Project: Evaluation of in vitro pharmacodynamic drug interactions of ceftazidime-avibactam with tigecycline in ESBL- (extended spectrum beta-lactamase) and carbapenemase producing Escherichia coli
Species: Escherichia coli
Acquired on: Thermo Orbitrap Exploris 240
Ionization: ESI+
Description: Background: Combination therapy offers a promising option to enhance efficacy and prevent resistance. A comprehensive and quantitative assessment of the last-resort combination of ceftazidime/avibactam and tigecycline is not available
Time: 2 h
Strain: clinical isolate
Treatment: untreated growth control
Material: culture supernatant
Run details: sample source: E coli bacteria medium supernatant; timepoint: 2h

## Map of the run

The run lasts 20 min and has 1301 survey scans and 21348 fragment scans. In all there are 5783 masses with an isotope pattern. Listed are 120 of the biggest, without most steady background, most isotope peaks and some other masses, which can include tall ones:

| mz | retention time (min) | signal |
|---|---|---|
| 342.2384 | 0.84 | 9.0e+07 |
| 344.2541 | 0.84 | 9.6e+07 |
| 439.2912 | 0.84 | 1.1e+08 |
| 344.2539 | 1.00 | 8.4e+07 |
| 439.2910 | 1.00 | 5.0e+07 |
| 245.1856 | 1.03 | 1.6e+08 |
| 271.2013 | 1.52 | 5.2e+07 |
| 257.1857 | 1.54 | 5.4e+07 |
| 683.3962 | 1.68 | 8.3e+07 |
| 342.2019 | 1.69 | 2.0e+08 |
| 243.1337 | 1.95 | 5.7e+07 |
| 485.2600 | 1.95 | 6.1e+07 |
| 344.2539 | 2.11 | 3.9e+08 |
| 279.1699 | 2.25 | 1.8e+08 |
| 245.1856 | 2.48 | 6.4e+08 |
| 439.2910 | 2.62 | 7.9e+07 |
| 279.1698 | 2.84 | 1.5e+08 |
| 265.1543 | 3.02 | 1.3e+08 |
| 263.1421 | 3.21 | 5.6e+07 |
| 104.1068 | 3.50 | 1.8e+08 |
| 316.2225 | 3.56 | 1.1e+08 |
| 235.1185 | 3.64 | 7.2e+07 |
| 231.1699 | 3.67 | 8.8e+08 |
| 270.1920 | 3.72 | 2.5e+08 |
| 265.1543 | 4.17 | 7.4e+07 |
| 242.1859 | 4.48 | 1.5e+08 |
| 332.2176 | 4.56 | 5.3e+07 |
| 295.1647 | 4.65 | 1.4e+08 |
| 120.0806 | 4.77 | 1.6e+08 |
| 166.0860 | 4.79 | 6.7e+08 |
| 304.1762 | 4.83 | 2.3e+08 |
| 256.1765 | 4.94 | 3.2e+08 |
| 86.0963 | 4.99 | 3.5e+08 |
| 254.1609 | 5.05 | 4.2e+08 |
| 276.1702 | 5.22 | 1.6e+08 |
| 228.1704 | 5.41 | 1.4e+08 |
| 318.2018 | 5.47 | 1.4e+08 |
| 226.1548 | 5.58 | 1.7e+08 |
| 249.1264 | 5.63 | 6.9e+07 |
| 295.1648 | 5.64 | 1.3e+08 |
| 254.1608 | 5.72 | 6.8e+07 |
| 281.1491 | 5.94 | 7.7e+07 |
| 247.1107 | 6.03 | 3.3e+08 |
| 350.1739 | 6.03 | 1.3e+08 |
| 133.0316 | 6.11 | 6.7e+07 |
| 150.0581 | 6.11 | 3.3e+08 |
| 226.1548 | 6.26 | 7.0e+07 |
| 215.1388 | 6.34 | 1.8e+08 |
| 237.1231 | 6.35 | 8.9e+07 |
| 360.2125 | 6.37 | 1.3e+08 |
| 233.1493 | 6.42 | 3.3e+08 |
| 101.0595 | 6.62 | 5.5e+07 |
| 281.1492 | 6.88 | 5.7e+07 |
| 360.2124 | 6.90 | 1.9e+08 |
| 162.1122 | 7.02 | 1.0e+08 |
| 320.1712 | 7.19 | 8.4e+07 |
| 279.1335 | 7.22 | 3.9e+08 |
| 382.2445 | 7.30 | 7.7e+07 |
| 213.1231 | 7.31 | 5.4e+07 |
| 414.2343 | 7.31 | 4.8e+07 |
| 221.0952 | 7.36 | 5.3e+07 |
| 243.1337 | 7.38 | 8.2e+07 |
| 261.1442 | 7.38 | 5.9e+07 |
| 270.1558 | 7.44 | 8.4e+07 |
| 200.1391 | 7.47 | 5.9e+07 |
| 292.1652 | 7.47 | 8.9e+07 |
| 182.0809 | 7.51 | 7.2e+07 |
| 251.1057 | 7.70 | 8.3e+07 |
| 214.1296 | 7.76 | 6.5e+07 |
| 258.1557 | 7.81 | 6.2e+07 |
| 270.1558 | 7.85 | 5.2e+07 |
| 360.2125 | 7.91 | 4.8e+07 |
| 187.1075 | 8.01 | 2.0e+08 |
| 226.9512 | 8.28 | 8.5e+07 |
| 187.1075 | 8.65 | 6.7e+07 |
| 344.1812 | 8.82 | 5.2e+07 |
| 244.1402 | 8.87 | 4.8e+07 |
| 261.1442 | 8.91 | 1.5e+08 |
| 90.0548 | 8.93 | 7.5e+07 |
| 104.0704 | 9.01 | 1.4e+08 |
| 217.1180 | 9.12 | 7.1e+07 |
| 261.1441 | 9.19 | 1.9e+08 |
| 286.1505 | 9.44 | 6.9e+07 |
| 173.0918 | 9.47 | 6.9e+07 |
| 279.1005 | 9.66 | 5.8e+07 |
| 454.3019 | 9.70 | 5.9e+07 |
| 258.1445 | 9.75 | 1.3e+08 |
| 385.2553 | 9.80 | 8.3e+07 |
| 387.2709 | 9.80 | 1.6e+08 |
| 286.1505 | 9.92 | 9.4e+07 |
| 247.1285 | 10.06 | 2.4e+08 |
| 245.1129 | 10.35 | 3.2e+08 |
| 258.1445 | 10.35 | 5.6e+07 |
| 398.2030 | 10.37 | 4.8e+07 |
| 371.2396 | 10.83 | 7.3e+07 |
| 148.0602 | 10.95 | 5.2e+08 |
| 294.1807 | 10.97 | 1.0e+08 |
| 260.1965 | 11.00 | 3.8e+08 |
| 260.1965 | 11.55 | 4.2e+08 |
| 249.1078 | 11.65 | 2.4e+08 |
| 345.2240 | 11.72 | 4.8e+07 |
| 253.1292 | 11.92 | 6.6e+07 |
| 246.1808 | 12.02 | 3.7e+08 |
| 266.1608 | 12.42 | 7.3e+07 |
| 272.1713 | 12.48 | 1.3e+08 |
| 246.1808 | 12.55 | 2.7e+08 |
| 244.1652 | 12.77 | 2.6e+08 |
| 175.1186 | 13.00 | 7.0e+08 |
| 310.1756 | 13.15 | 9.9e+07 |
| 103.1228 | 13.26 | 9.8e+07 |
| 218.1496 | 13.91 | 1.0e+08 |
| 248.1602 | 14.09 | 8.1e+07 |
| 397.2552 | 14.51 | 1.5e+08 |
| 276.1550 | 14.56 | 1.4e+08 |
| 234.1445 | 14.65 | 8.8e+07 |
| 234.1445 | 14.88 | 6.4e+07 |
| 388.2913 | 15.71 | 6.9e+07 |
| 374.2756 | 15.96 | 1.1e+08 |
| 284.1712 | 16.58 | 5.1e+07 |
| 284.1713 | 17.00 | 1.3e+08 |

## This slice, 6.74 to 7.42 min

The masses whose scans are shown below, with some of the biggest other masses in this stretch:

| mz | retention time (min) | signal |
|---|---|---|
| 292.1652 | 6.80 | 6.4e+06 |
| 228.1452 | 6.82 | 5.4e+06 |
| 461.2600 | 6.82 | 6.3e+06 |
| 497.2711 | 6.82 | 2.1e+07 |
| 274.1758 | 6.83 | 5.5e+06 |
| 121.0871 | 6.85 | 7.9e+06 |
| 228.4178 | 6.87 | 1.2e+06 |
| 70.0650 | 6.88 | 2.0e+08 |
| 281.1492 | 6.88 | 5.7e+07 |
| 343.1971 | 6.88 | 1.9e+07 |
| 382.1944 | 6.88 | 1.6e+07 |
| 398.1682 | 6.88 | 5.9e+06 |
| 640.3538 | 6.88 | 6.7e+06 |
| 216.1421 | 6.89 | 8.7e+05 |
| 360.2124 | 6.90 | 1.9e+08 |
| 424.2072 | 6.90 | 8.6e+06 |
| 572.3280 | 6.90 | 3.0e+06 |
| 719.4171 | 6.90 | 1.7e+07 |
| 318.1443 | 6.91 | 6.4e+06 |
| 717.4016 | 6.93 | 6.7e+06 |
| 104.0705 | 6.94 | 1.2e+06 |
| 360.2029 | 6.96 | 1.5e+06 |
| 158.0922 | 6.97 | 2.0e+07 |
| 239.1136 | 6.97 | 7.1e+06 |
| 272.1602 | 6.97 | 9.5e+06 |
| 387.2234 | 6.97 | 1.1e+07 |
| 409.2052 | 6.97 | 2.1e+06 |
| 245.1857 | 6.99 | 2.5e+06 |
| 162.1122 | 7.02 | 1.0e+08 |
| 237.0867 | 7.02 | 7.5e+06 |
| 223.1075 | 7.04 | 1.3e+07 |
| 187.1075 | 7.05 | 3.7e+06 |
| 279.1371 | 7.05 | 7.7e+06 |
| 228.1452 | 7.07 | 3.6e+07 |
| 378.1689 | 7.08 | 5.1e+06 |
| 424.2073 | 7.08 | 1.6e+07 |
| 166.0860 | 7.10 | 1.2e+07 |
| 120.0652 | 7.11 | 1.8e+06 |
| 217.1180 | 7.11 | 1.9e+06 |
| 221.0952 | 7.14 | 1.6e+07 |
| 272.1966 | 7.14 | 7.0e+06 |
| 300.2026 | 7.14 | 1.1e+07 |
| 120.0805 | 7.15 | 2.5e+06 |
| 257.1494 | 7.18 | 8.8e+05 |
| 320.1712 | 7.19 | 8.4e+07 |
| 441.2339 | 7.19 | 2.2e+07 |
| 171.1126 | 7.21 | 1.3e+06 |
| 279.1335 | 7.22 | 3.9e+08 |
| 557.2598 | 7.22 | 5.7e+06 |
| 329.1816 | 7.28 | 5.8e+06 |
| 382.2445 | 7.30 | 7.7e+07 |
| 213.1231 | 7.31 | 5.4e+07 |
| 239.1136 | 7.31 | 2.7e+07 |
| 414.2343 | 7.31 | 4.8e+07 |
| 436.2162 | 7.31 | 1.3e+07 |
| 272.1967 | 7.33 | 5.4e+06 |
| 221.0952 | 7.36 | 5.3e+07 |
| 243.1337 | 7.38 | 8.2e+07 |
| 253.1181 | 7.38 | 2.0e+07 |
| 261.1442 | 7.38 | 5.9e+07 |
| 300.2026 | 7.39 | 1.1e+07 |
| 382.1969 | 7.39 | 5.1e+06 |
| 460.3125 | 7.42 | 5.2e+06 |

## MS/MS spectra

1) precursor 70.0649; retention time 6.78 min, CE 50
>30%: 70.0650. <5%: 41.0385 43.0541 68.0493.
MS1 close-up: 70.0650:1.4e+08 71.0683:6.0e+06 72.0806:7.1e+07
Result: Ion formula C4H8N+; adduct and structure open.
Peak formulas, by exact mass: 70.0650: precursor; 43.0541: C3H7+; 41.0385: C3H5+

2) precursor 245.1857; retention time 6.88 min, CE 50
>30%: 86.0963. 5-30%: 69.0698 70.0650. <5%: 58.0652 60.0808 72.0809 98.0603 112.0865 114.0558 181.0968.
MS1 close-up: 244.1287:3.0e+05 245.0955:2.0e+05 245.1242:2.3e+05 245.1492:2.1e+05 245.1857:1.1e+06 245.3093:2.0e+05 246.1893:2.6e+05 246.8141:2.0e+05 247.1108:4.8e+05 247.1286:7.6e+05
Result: Tentatively H-Leu-Ile-OH, CCC(C)C(NC(=O)C(N)CC(C)C)C(=O)O or a related isomer (C12H24N2O3, [M+H]+). Likely class: Carboxylic acids and derivatives.
Peak formulas, by exact mass: 86.0963: C5H12N+; 70.0650: C4H8N+; 69.0698: C5H9+

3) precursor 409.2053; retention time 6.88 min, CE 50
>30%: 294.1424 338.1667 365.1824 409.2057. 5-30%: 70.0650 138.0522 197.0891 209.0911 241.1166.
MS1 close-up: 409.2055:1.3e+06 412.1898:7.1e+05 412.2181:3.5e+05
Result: Ion C17H30N4NaO6+, likely [M+Na]+ of C17H30N4O6; structure open.
Chance of each structure for C17H30N4O6 [M+Na]+: CC(NC(=O)C1CCCN1C(=O)C(NC(=O)C(N)C(C)O)C(C)C)C(=O)O (in silico) 19%; CC(C)C(NC(=O)C(N)C(C)O)C(=O)N1CCCC1C(=O)N(C)CC(=O)O 8%; not listed 73%
Peak formulas, by exact mass: 409.2057: precursor; 294.1424: C12H21N3NaO4+; 209.0911: C10H13N2O3+; 197.0891: C7H14N2NaO3+; 138.0522: C5H9NNaO2+; 70.0650: C4H8N+

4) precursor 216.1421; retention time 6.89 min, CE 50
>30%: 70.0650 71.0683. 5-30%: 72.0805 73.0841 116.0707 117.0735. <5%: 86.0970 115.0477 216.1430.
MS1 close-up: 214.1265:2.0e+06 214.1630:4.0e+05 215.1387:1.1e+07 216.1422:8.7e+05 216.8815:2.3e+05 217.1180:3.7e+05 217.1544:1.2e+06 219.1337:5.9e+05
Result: [M+H]+ of C10H18N2O3; probably H-Pro-Val-OH, CC(C)C(NC(=O)C1CCCN1)C(=O)O or a near isomer. Likely class: Carboxylic acids and derivatives. What was isolated is the M+1 isotope of that ion.

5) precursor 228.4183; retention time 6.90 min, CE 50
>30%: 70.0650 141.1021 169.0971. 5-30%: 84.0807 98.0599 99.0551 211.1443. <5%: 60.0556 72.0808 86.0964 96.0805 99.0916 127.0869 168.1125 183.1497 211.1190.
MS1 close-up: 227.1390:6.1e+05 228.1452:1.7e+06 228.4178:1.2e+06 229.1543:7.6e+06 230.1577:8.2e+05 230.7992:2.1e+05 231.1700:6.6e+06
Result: Not annotated. The spectrum may be mixed.

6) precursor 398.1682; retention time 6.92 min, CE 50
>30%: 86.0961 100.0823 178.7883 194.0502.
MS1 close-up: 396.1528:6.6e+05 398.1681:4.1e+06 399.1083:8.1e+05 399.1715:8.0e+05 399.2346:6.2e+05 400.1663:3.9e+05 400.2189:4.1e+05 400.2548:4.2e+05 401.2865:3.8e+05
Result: Tentatively CCOC(=O)c1cn(CCF)c2c(F)c(N3CCN(C)CC3)c(F)cc2c1=O or a related isomer (C19H22F3N3O3, [M+H]+). A better scan would help confirm this.
Chance of each structure for C19H22F3N3O3 [M+H]+: CCOC(=O)c1cn(CCF)c2c(F)c(N3CCN(C)CC3)c(F)cc2c1=O 31%; not listed 69%
Peak formulas, by exact mass: 86.0961: C5H12N+

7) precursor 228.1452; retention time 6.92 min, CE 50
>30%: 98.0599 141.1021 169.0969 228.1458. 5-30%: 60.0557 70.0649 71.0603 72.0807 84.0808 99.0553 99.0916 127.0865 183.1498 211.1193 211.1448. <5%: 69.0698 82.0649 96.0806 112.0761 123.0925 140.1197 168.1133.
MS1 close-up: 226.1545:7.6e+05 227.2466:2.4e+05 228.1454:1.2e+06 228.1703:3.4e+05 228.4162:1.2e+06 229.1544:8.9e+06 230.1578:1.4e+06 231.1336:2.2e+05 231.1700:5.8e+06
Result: Low-mass fragments fit 169.0969 C8H13N2O2+, 141.1021 C7H13N2O+, 127.0865 C6H11N2O+, 99.0916 C5H11N2+, 99.0553 C4H7N2O+, 84.0808 C5H10N+, 72.0807 C4H10N+, 71.0603 C3H7N2+, 70.0649 C4H8N+. The spectrum may be mixed.

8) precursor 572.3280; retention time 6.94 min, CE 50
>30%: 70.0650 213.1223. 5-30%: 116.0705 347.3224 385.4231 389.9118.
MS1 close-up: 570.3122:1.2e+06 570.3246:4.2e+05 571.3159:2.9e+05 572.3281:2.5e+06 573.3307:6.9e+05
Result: Low-mass fragments fit 116.0705 C5H10NO2+, 70.0650 C4H8N+.

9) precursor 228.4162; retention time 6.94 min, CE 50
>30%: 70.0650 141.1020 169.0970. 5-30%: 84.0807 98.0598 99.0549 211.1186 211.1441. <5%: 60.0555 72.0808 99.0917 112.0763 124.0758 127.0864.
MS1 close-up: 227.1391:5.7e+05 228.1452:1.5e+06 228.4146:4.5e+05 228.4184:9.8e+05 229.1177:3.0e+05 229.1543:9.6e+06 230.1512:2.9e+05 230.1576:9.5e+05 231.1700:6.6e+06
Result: No annotation. The spectrum may be mixed.

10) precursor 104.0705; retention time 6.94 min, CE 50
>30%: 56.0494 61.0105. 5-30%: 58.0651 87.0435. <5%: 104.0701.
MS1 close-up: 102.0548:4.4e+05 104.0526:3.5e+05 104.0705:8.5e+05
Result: Ion C4H10NO2+, likely [M+H]+ of C4H9NO2; structure open.
Chance of each structure for C4H9NO2 [M+H]+: (3-aminooxetan-3-yl)methanol, NC1(CO)COC1 11%; not listed 89%
Peak formulas, by exact mass: 104.0701: precursor; 87.0435: C4H7O2+; 58.0651: C3H8N+; 56.0494: C3H6N+

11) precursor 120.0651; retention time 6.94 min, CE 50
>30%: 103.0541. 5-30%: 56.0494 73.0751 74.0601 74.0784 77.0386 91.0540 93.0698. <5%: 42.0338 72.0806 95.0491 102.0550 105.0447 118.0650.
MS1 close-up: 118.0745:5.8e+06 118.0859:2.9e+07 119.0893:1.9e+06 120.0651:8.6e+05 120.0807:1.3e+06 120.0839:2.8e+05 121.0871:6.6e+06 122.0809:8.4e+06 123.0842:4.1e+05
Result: Ion formula C4H10NO3+; adduct and structure open. The spectrum may be mixed.

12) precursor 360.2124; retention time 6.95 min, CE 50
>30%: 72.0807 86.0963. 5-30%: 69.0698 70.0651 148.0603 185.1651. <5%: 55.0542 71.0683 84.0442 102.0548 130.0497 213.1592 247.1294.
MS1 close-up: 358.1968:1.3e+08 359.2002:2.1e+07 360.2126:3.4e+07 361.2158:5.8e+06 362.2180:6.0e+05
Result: Tentatively Ile-Val-Glu, CCC(C)C(N)C(=O)NC(C(=O)NC(CCC(=O)O)C(=O)O)C(C)C or a related isomer (C16H29N3O6, [M+H]+). Likely class: Polypeptides.
Chance of each structure for C16H29N3O6 [M+H]+: Ile-Val-Glu, CCC(C)C(N)C(=O)NC(C(=O)NC(CCC(=O)O)C(=O)O)C(C)C 42%; Leu-Val-Glu, CC(C)CC(N)C(=O)NC(C(=O)NC(CCC(=O)O)C(=O)O)C(C)C 6%; Val-Ile-Glu, CCC(C)C(NC(=O)C(N)C(C)C)C(=O)NC(CCC(=O)O)C(=O)O 4%; not listed 48%
Peak formulas, by exact mass: 185.1651: C10H21N2O+; 148.0603: C5H10NO4+; 86.0963: C5H12N+; 72.0807: C4H10N+; 70.0651: C4H8N+; 69.0698: C5H9+; 55.0542: C4H7+

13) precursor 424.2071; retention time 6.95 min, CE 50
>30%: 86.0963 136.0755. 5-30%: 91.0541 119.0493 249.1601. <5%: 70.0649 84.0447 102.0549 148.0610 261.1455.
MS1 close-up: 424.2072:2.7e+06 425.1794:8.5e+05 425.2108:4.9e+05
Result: Tentatively Tyr-Ile-Glu, CCC(C)C(NC(=O)C(N)Cc1ccc(O)cc1)C(=O)NC(CCC(=O)O)C(=O)O or a related isomer (C20H29N3O7, [M+H]+). Likely class: Polypeptides.
Peak formulas, by exact mass: 249.1601: C14H21N2O2+; 148.0610: C5H10NO4+; 136.0755: C8H10NO+; 119.0493: C8H7O+; 91.0541: C7H7+; 86.0963: C5H12N+; 84.0447: C4H6NO+

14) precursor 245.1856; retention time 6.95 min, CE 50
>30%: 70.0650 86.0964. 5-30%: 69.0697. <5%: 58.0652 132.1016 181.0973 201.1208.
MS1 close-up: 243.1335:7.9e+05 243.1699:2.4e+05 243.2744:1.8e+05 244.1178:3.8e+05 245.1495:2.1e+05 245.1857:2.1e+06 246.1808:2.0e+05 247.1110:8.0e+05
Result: Tentatively H-Leu-Ile-OH, CCC(C)C(NC(=O)C(N)CC(C)C)C(=O)O or a related isomer (C12H24N2O3, [M+H]+). Likely class: Carboxylic acids and derivatives.
Peak formulas, by exact mass: 86.0964: C5H12N+; 70.0650: C4H8N+; 69.0697: C5H9+

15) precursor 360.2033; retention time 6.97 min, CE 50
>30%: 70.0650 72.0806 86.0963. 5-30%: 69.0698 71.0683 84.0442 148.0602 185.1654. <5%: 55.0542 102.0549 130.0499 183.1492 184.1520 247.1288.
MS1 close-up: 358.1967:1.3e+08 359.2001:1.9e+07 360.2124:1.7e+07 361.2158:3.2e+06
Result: Best ion formula, uncertain: C16H28N3O6+. What was isolated is the M+2 isotope of that ion. The spectrum may be mixed.

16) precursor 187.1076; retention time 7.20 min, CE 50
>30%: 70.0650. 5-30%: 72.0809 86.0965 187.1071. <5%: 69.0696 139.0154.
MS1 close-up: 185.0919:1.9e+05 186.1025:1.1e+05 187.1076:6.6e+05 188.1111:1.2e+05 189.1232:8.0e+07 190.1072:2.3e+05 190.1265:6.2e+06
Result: Ion C8H15N2O3+, likely [M+H]+ of C8H14N2O3; structure open. Likely class: Carboxylic acids and derivatives.
Peak formulas, by exact mass: 187.1071: precursor; 86.0965: C5H12N+; 72.0809: C4H10N+; 70.0650: C4H8N+

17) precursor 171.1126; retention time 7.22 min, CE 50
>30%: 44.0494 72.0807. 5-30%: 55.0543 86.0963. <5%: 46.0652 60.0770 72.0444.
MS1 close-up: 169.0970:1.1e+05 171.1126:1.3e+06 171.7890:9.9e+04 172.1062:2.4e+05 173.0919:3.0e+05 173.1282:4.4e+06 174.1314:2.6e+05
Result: Ion formula C8H15N2O2+; adduct and structure open.
Peak formulas, by exact mass: 86.0963: C5H12N+; 72.0807: C4H10N+; 72.0444: C3H6NO+; 55.0543: C4H7+; 44.0494: C2H6N+

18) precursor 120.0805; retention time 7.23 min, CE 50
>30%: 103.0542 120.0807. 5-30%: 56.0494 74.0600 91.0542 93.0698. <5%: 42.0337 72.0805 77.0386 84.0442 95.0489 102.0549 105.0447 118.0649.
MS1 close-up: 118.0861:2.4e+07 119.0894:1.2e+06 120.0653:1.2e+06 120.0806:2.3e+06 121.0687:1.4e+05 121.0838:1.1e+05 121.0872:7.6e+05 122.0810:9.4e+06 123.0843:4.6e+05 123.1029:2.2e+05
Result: Ion formula C8H10N+; adduct and structure open. May be an in-source fragment.
Peak formulas, by exact mass: 120.0807: precursor; 103.0542: C8H7+; 93.0698: C7H9+; 91.0542: C7H7+; 77.0386: C6H5+; 56.0494: C3H6N+

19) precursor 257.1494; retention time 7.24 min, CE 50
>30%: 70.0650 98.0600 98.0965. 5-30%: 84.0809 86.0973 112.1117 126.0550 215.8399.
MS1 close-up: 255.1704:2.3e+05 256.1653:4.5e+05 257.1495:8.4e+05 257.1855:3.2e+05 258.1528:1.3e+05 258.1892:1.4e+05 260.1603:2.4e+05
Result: Ion formula C12H21N2O4+; adduct and structure open. Likely class: Carboxylic acids and derivatives.
Chance of each structure for C12H20N2O4 [M+H]+: CCC(C)C(NC(=O)C1CCCN1C=O)C(=O)O (in silico) 6%; CC(C)CC(NC(=O)C1CCCN1C=O)C(=O)O (in silico) 4%; not listed 90%
Peak formulas, by exact mass: 126.0550: C6H8NO2+; 112.1117: C7H14N+; 98.0965: C6H12N+; 98.0600: C5H8NO+; 86.0973: C5H12N+; 84.0809: C5H10N+; 70.0650: C4H8N+

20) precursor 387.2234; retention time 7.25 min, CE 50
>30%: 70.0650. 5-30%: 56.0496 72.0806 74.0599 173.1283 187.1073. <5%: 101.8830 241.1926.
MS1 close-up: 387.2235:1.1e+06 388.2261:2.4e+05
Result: This mass peaks at the same time as that of scan 3, and the two masses fit one molecule, C17H30N4O6, as [M+Na]+ there and [M+H]+ here. The ion is then C17H31N4O6+.
Chance of each structure for C17H30N4O6 [M+H]+: CC(NC(=O)C1CCCN1C(=O)C(NC(=O)C(N)C(C)O)C(C)C)C(=O)O (in silico) 18%; CC(C)C(NC(=O)C(N)C(C)O)C(=O)N1CCCC1C(=O)N(C)CC(=O)O 6%; not listed 76%
Peak formulas, by exact mass: 187.1073: C8H15N2O3+; 173.1283: C8H17N2O2+; 74.0599: C3H8NO+; 72.0806: C4H10N+; 70.0650: C4H8N+; 56.0496: C3H6N+

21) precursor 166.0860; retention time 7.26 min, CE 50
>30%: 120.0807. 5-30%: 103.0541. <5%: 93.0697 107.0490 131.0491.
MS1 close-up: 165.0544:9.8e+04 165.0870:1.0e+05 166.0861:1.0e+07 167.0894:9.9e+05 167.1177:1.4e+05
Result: [M+H]+ of Phenylalanine (C9H11NO2); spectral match. NC(Cc1ccccc1)C(=O)O. (Carboxylic acids and derivatives).
Peak formulas, by exact mass: 131.0491: C9H7O+; 120.0807: C8H10N+; 107.0490: C7H7O+; 103.0541: C8H7+; 93.0697: C7H9+

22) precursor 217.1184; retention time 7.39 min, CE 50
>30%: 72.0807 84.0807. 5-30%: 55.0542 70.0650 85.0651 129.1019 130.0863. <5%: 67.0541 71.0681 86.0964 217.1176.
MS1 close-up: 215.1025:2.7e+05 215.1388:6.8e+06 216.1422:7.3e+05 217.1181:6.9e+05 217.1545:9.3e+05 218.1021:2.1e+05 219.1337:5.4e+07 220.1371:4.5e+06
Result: Ion C9H17N2O4+, likely [M+H]+ of C9H16N2O4; structure open. Likely class: Carboxylic acids and derivatives.
Chance of each structure for C9H16N2O4 [M+H]+: 2,5-Bis(acetylamino)pentanoic acid, CC(=O)NCCCC(NC(C)=O)C(=O)O 5%; 6-acetamido-2-formamidohexanoic acid, CC(=O)NCCCCC(NC=O)C(=O)O 4%; 6-amino-2-(2-oxopropanoylamino)hexanoic acid, CC(=O)C(=O)NC(CCCCN)C(=O)O (in silico) 3%; 2-acetamido-6-formamidohexanoic acid, CC(=O)NC(CCCCNC=O)C(=O)O (in silico) 3%; not listed 85%
Peak formulas, by exact mass: 217.1176: precursor; 130.0863: C6H12NO2+; 129.1019: C6H13N2O+; 85.0651: C5H9O+; 84.0807: C5H10N+; 72.0807: C4H10N+; 70.0650: C4H8N+; 55.0542: C4H7+

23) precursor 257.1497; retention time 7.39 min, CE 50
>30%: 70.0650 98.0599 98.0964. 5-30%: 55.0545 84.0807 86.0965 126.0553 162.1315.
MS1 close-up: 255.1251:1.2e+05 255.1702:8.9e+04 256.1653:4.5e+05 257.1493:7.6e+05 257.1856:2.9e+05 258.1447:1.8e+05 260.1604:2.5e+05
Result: Ion formula C12H21N2O4+; adduct and structure open. Likely class: Carboxylic acids and derivatives.
Chance of each structure for C12H20N2O4 [M+H]+: CCC(C)C(NC(=O)C1CCCN1C=O)C(=O)O (in silico) 6%; CC(C)CC(NC(=O)C1CCCN1C=O)C(=O)O (in silico) 4%; not listed 90%
Peak formulas, by exact mass: 126.0553: C6H8NO2+; 98.0964: C6H12N+; 98.0599: C5H8NO+; 86.0965: C5H12N+; 84.0807: C5H10N+; 70.0650: C4H8N+; 55.0545: C4H7+

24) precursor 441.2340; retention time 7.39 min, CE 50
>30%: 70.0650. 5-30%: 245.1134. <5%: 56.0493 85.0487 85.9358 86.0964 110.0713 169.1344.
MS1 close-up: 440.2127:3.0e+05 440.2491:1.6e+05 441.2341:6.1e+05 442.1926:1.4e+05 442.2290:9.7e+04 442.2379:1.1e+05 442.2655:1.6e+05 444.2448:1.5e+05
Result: Ion C20H33N4O7+, likely [M+H]+ of C20H32N4O7; structure open. Likely class: Polypeptides.
Chance of each structure for C20H32N4O7 [M+H]+: CC(C)C(NC(=O)C1CCCN1)C(=O)N1CCCC1C(=O)NC(CCC(=O)O)C(=O)O (in silico) 16%; CC(C)C(N)C(=O)N1CCCC1C(=O)N1CCCC1C(=O)NC(CCC(=O)O)C(=O)O (in silico) 3%; not listed 81%
Peak formulas, by exact mass: 245.1134: C10H17N2O5+; 110.0713: C5H8N3+; 70.0650: C4H8N+

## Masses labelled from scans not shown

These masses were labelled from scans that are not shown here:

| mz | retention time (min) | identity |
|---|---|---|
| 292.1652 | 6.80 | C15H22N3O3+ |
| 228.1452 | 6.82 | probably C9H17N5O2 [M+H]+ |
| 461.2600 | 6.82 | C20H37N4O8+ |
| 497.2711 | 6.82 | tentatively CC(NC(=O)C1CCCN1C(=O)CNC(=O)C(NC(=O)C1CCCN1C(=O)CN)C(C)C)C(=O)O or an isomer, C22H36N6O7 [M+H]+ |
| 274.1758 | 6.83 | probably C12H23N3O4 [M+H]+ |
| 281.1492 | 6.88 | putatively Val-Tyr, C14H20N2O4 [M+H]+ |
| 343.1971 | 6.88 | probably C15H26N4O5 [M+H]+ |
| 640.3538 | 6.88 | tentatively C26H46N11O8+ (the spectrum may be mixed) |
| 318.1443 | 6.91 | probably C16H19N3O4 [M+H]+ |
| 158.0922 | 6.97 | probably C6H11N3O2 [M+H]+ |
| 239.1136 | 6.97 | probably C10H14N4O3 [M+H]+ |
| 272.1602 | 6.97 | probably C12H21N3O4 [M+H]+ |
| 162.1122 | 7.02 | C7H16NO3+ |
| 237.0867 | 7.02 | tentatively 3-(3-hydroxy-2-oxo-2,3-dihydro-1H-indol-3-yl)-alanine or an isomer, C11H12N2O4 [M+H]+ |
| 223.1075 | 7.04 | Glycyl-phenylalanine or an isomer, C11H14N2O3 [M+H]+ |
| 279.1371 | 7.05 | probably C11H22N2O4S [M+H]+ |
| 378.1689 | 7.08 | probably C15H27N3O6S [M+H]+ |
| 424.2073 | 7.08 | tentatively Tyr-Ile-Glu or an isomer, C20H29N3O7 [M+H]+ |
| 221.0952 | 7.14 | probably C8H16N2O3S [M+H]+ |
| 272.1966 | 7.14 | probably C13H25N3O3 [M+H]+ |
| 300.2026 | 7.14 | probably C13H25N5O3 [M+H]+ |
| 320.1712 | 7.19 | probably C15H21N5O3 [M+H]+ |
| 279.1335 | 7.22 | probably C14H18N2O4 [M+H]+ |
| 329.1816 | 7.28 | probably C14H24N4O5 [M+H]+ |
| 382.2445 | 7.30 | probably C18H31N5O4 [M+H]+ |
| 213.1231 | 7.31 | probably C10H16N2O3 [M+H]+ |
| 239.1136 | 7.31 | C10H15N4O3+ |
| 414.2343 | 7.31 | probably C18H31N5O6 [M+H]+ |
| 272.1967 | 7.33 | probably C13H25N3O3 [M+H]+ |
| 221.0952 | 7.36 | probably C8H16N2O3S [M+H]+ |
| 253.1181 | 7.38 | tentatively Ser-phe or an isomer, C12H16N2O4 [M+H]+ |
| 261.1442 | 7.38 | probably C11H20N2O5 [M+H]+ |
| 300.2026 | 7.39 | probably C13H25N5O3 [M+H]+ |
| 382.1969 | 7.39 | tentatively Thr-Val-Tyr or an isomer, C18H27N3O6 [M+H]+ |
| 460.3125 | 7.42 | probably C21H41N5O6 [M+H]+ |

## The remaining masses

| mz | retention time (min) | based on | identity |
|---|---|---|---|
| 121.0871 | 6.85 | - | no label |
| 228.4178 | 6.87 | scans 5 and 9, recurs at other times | no label (perhaps background, or a peak's tail) |
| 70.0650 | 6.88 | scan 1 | C4H8N+ |
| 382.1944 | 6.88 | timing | probably [M+Na]+ of the molecule that gives 360.2124 (tentatively Ile-Val-Glu or an isomer) |
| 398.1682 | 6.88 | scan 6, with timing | tentatively CCOC(=O)c1cn(CCF)c2c(F)c(N3CCN(C)CC3)c(F)cc2c1=O or an isomer, C19H22F3N3O3 [M+H]+, though it may just be [M+K]+ of the molecule that gives 360.2124 (tentatively Ile-Val-Glu or an isomer) |
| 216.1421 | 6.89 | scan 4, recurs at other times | perhaps an isotope peak of C10H19N2O3+ (perhaps background, or a peak's tail) |
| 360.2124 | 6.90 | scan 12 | tentatively Ile-Val-Glu or an isomer, C16H29N3O6 [M+H]+ |
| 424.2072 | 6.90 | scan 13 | tentatively Tyr-Ile-Glu or an isomer, C20H29N3O7 [M+H]+ |
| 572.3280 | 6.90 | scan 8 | no label |
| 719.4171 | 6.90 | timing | probably [2M+H]+ of the molecule that gives 360.2124 (tentatively Ile-Val-Glu or an isomer) |
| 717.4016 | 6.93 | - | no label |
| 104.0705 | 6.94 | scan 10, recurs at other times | probably C4H9NO2 [M+H]+ (perhaps background, or a peak's tail) |
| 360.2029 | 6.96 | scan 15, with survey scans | probably an isotope peak of 358.1968 |
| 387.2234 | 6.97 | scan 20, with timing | probably [M+H]+ of the molecule that gives 409.2052 (C17H30N4O6) |
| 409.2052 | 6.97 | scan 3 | probably C17H30N4O6 [M+Na]+ |
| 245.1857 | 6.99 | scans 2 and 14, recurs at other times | tentatively H-Leu-Ile-OH or an isomer, C12H24N2O3 [M+H]+ (perhaps background, or a peak's tail) |
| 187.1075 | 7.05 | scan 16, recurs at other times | probably C8H14N2O3 [M+H]+ (perhaps background, or a peak's tail) |
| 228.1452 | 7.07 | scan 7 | no label |
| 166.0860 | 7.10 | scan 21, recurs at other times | putatively Phenylalanine, C9H11NO2 [M+H]+ (perhaps background, or a peak's tail) |
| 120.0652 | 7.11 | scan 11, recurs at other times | probably C4H10NO3+ (the spectrum may be mixed) (perhaps background, or a peak's tail) |
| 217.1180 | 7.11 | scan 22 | probably C9H16N2O4 [M+H]+ |
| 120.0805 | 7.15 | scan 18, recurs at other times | C8H10N+ (perhaps background, or a peak's tail) |
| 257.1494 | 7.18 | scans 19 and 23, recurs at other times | C12H21N2O4+ (perhaps background, or a peak's tail) |
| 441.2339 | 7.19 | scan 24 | probably C20H32N4O7 [M+H]+ |
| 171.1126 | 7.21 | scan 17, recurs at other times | C8H15N2O2+ (perhaps background, or a peak's tail) |
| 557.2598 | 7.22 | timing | probably [2M+H]+ of the molecule that gives 279.1335 (C14H18N2O4) |
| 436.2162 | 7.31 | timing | probably [M+Na]+ of the molecule that gives 414.2343 (C18H31N5O6) |
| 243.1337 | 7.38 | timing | probably [M+H-H2O]+ of the molecule that gives 261.1442 (C11H20N2O5) |

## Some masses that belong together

- At 6.90 min, 3 masses probably come from one molecule, tentatively Ile-Val-Glu or an isomer (C16H29N3O6): 360.2124 [M+H]+, 382.1944 [M+Na]+ and 719.4171 [2M+H]+.
- At 6.97 min, 2 masses probably come from one molecule, C17H30N4O6: 409.2052 [M+Na]+ and 387.2234 [M+H]+.
- At 7.22 min, 2 masses probably come from one molecule, C14H18N2O4: 279.1335 [M+H]+ and 557.2598 [2M+H]+.
- At 7.31 min, 2 masses probably come from one molecule, C18H31N5O6: 414.2343 [M+H]+ and 436.2162 [M+Na]+.
- At 7.38 min, 2 masses probably come from one molecule, C11H20N2O5: 261.1442 [M+H]+ and 243.1337 [M+H-H2O]+.